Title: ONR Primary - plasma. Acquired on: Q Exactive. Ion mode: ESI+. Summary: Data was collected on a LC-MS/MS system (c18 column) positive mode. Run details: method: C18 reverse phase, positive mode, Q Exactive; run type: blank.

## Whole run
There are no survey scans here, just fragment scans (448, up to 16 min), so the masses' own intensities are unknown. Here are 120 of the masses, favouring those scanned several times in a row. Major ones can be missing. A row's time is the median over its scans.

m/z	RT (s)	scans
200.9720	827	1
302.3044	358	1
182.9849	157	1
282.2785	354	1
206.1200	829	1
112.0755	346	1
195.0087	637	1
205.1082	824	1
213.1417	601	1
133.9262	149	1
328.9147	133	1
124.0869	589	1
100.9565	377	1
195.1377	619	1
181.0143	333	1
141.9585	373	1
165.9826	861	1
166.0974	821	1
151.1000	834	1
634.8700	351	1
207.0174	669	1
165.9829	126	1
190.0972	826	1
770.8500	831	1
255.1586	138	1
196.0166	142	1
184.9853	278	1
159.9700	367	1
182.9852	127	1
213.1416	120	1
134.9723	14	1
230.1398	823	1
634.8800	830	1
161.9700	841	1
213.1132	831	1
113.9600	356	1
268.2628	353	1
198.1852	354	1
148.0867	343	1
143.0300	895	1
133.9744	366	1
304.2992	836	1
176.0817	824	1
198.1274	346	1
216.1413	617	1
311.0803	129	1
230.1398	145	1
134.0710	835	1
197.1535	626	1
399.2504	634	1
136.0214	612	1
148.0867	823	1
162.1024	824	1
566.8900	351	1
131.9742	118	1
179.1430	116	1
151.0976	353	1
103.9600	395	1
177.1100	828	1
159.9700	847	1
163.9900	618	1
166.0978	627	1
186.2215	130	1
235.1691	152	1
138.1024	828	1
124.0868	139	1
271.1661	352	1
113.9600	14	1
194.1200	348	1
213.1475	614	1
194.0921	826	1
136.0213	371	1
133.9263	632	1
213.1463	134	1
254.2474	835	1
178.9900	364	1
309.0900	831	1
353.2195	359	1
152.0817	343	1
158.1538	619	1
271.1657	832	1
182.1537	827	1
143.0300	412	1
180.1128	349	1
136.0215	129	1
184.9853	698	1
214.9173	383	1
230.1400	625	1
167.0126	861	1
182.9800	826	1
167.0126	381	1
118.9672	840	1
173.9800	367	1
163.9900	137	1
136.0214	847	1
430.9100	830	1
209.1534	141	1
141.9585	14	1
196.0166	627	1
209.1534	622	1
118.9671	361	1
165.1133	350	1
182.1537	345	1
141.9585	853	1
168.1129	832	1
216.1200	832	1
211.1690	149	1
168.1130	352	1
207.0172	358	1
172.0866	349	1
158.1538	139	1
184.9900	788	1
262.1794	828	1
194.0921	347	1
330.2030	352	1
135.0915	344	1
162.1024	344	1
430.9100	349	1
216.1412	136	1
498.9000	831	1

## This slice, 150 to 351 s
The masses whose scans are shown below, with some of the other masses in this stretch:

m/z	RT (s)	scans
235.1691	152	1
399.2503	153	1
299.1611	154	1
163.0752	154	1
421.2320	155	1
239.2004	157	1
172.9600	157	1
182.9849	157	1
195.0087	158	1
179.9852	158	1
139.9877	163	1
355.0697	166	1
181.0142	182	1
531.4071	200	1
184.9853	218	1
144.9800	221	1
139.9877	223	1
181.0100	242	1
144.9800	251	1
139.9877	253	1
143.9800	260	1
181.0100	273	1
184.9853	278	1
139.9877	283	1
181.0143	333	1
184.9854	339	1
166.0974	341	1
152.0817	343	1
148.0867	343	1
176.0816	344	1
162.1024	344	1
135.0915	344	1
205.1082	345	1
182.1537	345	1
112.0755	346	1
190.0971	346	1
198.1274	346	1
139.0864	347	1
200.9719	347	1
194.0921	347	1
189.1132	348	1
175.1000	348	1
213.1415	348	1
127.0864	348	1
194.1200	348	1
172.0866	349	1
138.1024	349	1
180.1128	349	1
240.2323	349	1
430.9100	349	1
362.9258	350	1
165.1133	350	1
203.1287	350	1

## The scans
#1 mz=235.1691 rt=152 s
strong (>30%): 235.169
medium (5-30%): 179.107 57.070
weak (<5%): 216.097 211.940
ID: Tentatively 3,5-Ditert-butyl-4-hydroxybenzaldehyde, CC(C)(C)c1cc(C=O)cc(C(C)(C)C)c1O or a related isomer (C15H22O2, [M+H]+).
Fragment ions:
  57.070: C4H9+
  179.107: C11H15O2+ loss of C4H8
  235.169: C15H23O2+ (precursor)
Possible structures for C15H22O2 [M+H]+ (probability):
  3,5-Ditert-butyl-4-hydroxybenzaldehyde, CC(C)(C)c1cc(C=O)cc(C(C)(C)C)c1O: 49%
  3,5-Di-tert-butylsalicylaldehyde, CC(C)(C)c1cc(C=O)c(O)c(C(C)(C)C)c1: 8%
  2-methylpropyl 4-tert-butylbenzoate, CC(C)COC(=O)c1ccc(C(C)(C)C)cc1: 3%
  none of these: 40%

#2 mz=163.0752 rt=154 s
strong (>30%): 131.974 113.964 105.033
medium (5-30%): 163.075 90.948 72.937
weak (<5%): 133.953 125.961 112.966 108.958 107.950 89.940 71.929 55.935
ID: Composition C10H11O2+; not identified further. Much of the strong signal is not assigned to this ion.

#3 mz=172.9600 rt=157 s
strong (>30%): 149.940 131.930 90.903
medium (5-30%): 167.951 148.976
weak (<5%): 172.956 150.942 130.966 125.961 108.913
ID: Reads as inorganic or metal-containing ion.

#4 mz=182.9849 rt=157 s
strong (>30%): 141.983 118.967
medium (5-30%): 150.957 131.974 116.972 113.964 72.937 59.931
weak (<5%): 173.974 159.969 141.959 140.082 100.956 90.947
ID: Reads as inorganic or metal-containing ion.

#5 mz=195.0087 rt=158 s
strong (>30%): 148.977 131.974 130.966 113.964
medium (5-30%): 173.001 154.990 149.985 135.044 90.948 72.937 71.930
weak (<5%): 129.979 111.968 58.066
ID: Reads as inorganic or metal-containing ion.

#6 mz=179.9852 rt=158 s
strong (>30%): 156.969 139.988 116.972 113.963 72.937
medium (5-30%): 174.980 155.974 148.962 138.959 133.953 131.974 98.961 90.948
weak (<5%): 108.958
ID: Probably not a sample metabolite as such: iron adduct ion, FeC5H6N3O+.

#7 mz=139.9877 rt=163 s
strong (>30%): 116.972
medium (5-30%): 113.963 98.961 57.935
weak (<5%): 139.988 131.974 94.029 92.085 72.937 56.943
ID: Reads as inorganic or metal-containing ion.

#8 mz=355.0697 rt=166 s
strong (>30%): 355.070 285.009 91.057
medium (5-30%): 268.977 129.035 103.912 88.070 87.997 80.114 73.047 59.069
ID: Reads as siloxane background ion.

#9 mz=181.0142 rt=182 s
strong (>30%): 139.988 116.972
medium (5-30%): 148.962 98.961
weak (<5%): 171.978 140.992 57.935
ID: Reads as inorganic or metal-containing ion.

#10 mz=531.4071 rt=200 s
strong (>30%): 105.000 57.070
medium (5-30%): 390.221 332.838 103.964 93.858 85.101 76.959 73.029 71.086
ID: Likely CCCCCCCCCCCCOC(=O)CCSCCC(=O)OCCCCCCC(O)CCCCC or a close isomer (C30H58O5S, [M+H]+). Class: Carboxylic acids and derivatives.
Fragment ions:
  57.070: C4H9+
  71.086: C5H11+
  73.029: C3H5O2+
  85.101: C6H13+
  105.000: C3H5O2S+

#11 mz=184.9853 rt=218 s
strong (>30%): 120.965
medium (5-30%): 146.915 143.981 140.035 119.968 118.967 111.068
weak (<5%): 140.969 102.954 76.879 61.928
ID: Reads as inorganic or metal-containing ion.

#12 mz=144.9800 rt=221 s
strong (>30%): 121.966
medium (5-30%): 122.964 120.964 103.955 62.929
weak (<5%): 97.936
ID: Reads as inorganic or metal-containing ion.

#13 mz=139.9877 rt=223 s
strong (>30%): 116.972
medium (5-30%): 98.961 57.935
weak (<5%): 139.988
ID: Reads as inorganic or metal-containing ion.

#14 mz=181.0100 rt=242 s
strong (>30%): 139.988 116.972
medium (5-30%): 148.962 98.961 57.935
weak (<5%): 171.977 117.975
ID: Reads as inorganic or metal-containing ion.

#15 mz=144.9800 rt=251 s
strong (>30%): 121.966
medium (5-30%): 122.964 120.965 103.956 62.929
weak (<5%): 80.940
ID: Reads as inorganic or metal-containing ion.

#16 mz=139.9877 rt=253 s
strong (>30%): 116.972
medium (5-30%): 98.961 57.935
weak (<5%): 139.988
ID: Reads as inorganic or metal-containing ion.

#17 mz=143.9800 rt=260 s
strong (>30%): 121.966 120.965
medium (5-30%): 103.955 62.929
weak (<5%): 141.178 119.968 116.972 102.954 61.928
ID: Reads as inorganic or metal-containing ion.

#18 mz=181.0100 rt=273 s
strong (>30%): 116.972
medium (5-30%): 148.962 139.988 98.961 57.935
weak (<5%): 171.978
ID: Reads as inorganic or metal-containing ion.

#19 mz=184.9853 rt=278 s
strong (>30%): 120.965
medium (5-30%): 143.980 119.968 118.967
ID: Reads as inorganic or metal-containing ion.

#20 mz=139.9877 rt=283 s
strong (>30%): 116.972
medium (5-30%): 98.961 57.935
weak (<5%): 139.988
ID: Reads as inorganic or metal-containing ion.

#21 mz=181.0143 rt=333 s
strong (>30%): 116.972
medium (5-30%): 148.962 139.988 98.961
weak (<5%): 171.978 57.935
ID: Reads as inorganic or metal-containing ion.

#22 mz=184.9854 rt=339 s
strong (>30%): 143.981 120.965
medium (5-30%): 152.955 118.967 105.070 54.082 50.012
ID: Reads as inorganic or metal-containing ion.

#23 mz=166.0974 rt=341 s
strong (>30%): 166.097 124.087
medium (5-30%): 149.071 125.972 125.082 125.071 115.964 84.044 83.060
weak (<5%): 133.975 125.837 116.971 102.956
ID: Composition C8H12N3O+; not identified further. A better scan would help confirm this.
Fragment ions:
  83.060: C4H7N2+ loss of C4H5NO
  84.044: C4H6NO+ loss of C4H6N2
  124.087: C6H10N3+ loss of C2H2O
  125.071: C6H9N2O+ loss of C2H3N
  149.071: C8H9N2O+ loss of NH3
  166.097: C8H12N3O+ (precursor)

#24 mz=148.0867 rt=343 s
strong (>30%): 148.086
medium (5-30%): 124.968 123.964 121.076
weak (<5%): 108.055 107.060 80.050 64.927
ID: Likely formula C8H9N3 ([M+H]+, ion C8H10N3+).

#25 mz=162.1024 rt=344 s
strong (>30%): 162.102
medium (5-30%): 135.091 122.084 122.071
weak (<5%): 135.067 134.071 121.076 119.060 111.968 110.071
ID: Likely formula C9H11N3 ([M+H]+, ion C9H12N3+).
Fragment ions:
  110.071: C5H8N3+ loss of C4H4
  119.060: C7H7N2+ loss of C2H5N
  121.076: C7H9N2+ loss of C2H3N
  122.071: C6H8N3+ loss of C3H4
  122.084: C7H10N2+•
  134.071: C7H8N3+ loss of C2H4
  135.091: C8H11N2+ loss of HCN
  162.102: C9H12N3+ (precursor)

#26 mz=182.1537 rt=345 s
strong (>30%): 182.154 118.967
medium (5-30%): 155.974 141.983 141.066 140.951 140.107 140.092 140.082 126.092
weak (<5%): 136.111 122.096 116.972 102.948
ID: Best ion formula, uncertain: C11H20NO+. This spectrum alone may not be enough to confirm it.

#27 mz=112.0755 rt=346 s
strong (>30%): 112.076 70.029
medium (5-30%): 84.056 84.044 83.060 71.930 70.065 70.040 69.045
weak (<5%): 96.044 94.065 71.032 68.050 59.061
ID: Likely formula C6H9NO ([M+H]+, ion C6H10NO+).
Fragment ions:
  70.029: C3H4NO+ loss of C3H6
  70.065: C4H8N+ loss of C2H2O
  84.044: C4H6NO+ loss of C2H4
  96.044: C5H6NO+ loss of CH4
  112.076: C6H10NO+ (precursor)

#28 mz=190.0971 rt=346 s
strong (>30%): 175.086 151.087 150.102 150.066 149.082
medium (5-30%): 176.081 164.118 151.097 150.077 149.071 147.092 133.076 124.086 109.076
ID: Best ion formula, uncertain: C10H12N3O+. A better scan would help confirm this.
Fragment ions:
  109.076: C6H9N2+ loss of C4H3NO
  124.086: C6H10N3+ loss of C4H2O
  133.076: C8H9N2+ loss of C2H3NO
  147.092: C9H11N2+ loss of HNCO
  149.071: C8H9N2O+ loss of C2H3N
  150.066: C7H8N3O+ loss of C3H4
  151.087: C8H11N2O+ loss of C2HN
  176.081: C9H10N3O+ loss of CH2

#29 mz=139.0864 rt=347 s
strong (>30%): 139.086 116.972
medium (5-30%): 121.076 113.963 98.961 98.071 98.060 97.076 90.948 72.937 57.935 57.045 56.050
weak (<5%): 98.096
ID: Likely formula C7H10N2O ([M+H]+, ion C7H11N2O+).

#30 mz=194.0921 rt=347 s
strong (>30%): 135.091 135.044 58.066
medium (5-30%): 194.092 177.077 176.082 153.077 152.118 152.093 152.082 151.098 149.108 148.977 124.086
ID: Likely formula C9H11N3O2 ([M+H]+, ion C9H12N3O2+).
Fragment ions:
  58.066: C3H8N+
  124.086: C6H10N3+ loss of C3H2O2
  135.044: C8H7O2+ loss of CH5N3
  135.091: C8H11N2+ loss of CHNO2
  152.082: C7H10N3O+ loss of C2H2O
  176.082: C9H10N3O+ loss of H2O
  194.092: C9H12N3O2+ (precursor)

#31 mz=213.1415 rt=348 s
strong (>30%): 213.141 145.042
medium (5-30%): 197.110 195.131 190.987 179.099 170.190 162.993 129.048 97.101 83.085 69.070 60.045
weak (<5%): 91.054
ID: Mass differences fit H2O to 195.131.

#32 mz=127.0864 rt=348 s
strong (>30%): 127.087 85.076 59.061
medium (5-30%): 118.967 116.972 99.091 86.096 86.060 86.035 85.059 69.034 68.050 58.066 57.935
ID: Likely formula C6H10N2O ([M+H]+, ion C6H11N2O+).
Fragment ions:
  58.066: C3H8N+ loss of C3H3NO
  59.061: C2H7N2+ loss of C4H4O
  68.050: C4H6N+ loss of C2H5NO
  69.034: C4H5O+ loss of C2H6N2
  85.076: C4H9N2+ loss of C2H2O
  86.060: C4H8NO+ loss of C2H3N
  99.091: C5H11N2+ loss of CO
  127.087: C6H11N2O+ (precursor)
Possible structures for C6H10N2O [M+H]+ (probability):
  2,4-dimethyl-4,5-dihydro-1H-pyrimidin-6-one, CC1=NC(C)CC(=O)N1: 20%
  2-methyl-1,4,5,6-tetrahydro-1,3-diazepin-7-one, CC1=NCCCC(=O)N1: 6%
  none of these: 74%

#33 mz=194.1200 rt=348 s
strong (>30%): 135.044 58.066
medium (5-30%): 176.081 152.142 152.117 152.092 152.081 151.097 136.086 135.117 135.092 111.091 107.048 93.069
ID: Unassigned.

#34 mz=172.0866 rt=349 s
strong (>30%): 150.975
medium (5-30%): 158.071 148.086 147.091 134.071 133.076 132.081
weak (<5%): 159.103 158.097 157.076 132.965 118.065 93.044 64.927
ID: Best ion formula, uncertain: C10H10N3+. Another ion of the same compound would help confirm this. Much of the strong signal is not assigned to this ion.

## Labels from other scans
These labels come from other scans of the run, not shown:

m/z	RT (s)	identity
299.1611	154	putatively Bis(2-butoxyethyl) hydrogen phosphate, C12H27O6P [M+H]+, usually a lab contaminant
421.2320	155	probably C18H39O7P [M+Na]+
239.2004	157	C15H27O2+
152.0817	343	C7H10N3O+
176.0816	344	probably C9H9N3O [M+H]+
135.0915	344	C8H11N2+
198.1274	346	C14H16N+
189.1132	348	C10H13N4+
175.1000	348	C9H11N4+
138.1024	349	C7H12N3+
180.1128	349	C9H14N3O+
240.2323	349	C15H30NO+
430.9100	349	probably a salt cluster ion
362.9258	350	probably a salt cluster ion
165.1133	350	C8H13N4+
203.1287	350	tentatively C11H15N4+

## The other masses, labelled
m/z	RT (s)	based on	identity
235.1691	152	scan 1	tentatively 3,5-Ditert-butyl-4-hydroxybenzaldehyde or an isomer, C15H22O2 [M+H]+, usually a lab contaminant
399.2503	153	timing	probably [M+H]+ of the molecule that gives 421.2320 (C18H39O7P)
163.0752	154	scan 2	probably C10H11O2+ (the spectrum may be mixed)
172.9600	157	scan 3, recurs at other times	probably an inorganic or metal-containing ion (perhaps background, or a peak's tail)
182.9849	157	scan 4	probably an inorganic or metal-containing ion
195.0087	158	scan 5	probably an inorganic or metal-containing ion
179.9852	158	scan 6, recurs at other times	probably an iron adduct ion (perhaps background, or a peak's tail)
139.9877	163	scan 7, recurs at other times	probably an inorganic or metal-containing ion (perhaps background, or a peak's tail)
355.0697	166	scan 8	probably a siloxane background ion
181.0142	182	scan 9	probably an inorganic or metal-containing ion
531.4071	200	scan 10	likely CCCCCCCCCCCCOC(=O)CCSCCC(=O)OCCCCCCC(O)CCCCC or an isomer, C30H58O5S [M+H]+, usually a lab contaminant
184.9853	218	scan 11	probably an inorganic or metal-containing ion
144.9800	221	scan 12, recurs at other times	probably an inorganic or metal-containing ion (perhaps background, or a peak's tail)
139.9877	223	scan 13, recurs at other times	probably an inorganic or metal-containing ion (perhaps background, or a peak's tail)
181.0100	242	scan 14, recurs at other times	probably an inorganic or metal-containing ion (perhaps background, or a peak's tail)
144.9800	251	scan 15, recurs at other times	probably an inorganic or metal-containing ion (perhaps background, or a peak's tail)
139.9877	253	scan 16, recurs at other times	probably an inorganic or metal-containing ion (perhaps background, or a peak's tail)
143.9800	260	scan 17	probably an inorganic or metal-containing ion
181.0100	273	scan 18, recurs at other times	probably an inorganic or metal-containing ion (perhaps background, or a peak's tail)
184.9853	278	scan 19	probably an inorganic or metal-containing ion
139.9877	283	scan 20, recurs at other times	probably an inorganic or metal-containing ion (perhaps background, or a peak's tail)
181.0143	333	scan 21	probably an inorganic or metal-containing ion
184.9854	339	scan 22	probably an inorganic or metal-containing ion
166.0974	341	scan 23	probably C8H12N3O+
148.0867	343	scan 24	probably C8H9N3 [M+H]+
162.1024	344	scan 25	probably C9H11N3 [M+H]+
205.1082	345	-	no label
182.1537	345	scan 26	tentatively C11H20NO+
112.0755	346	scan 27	probably C6H9NO [M+H]+
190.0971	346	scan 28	tentatively C10H12N3O+
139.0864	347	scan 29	probably C7H10N2O [M+H]+
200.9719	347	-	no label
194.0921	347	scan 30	probably C9H11N3O2 [M+H]+
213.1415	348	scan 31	no label
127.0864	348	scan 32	probably C6H10N2O [M+H]+
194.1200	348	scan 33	no label
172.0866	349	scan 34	tentatively C10H10N3+ (the spectrum may be mixed)

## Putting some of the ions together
- At 155 s, 2 masses probably come from one molecule, C18H39O7P: 421.2320 [M+Na]+ and 399.2503 [M+H]+.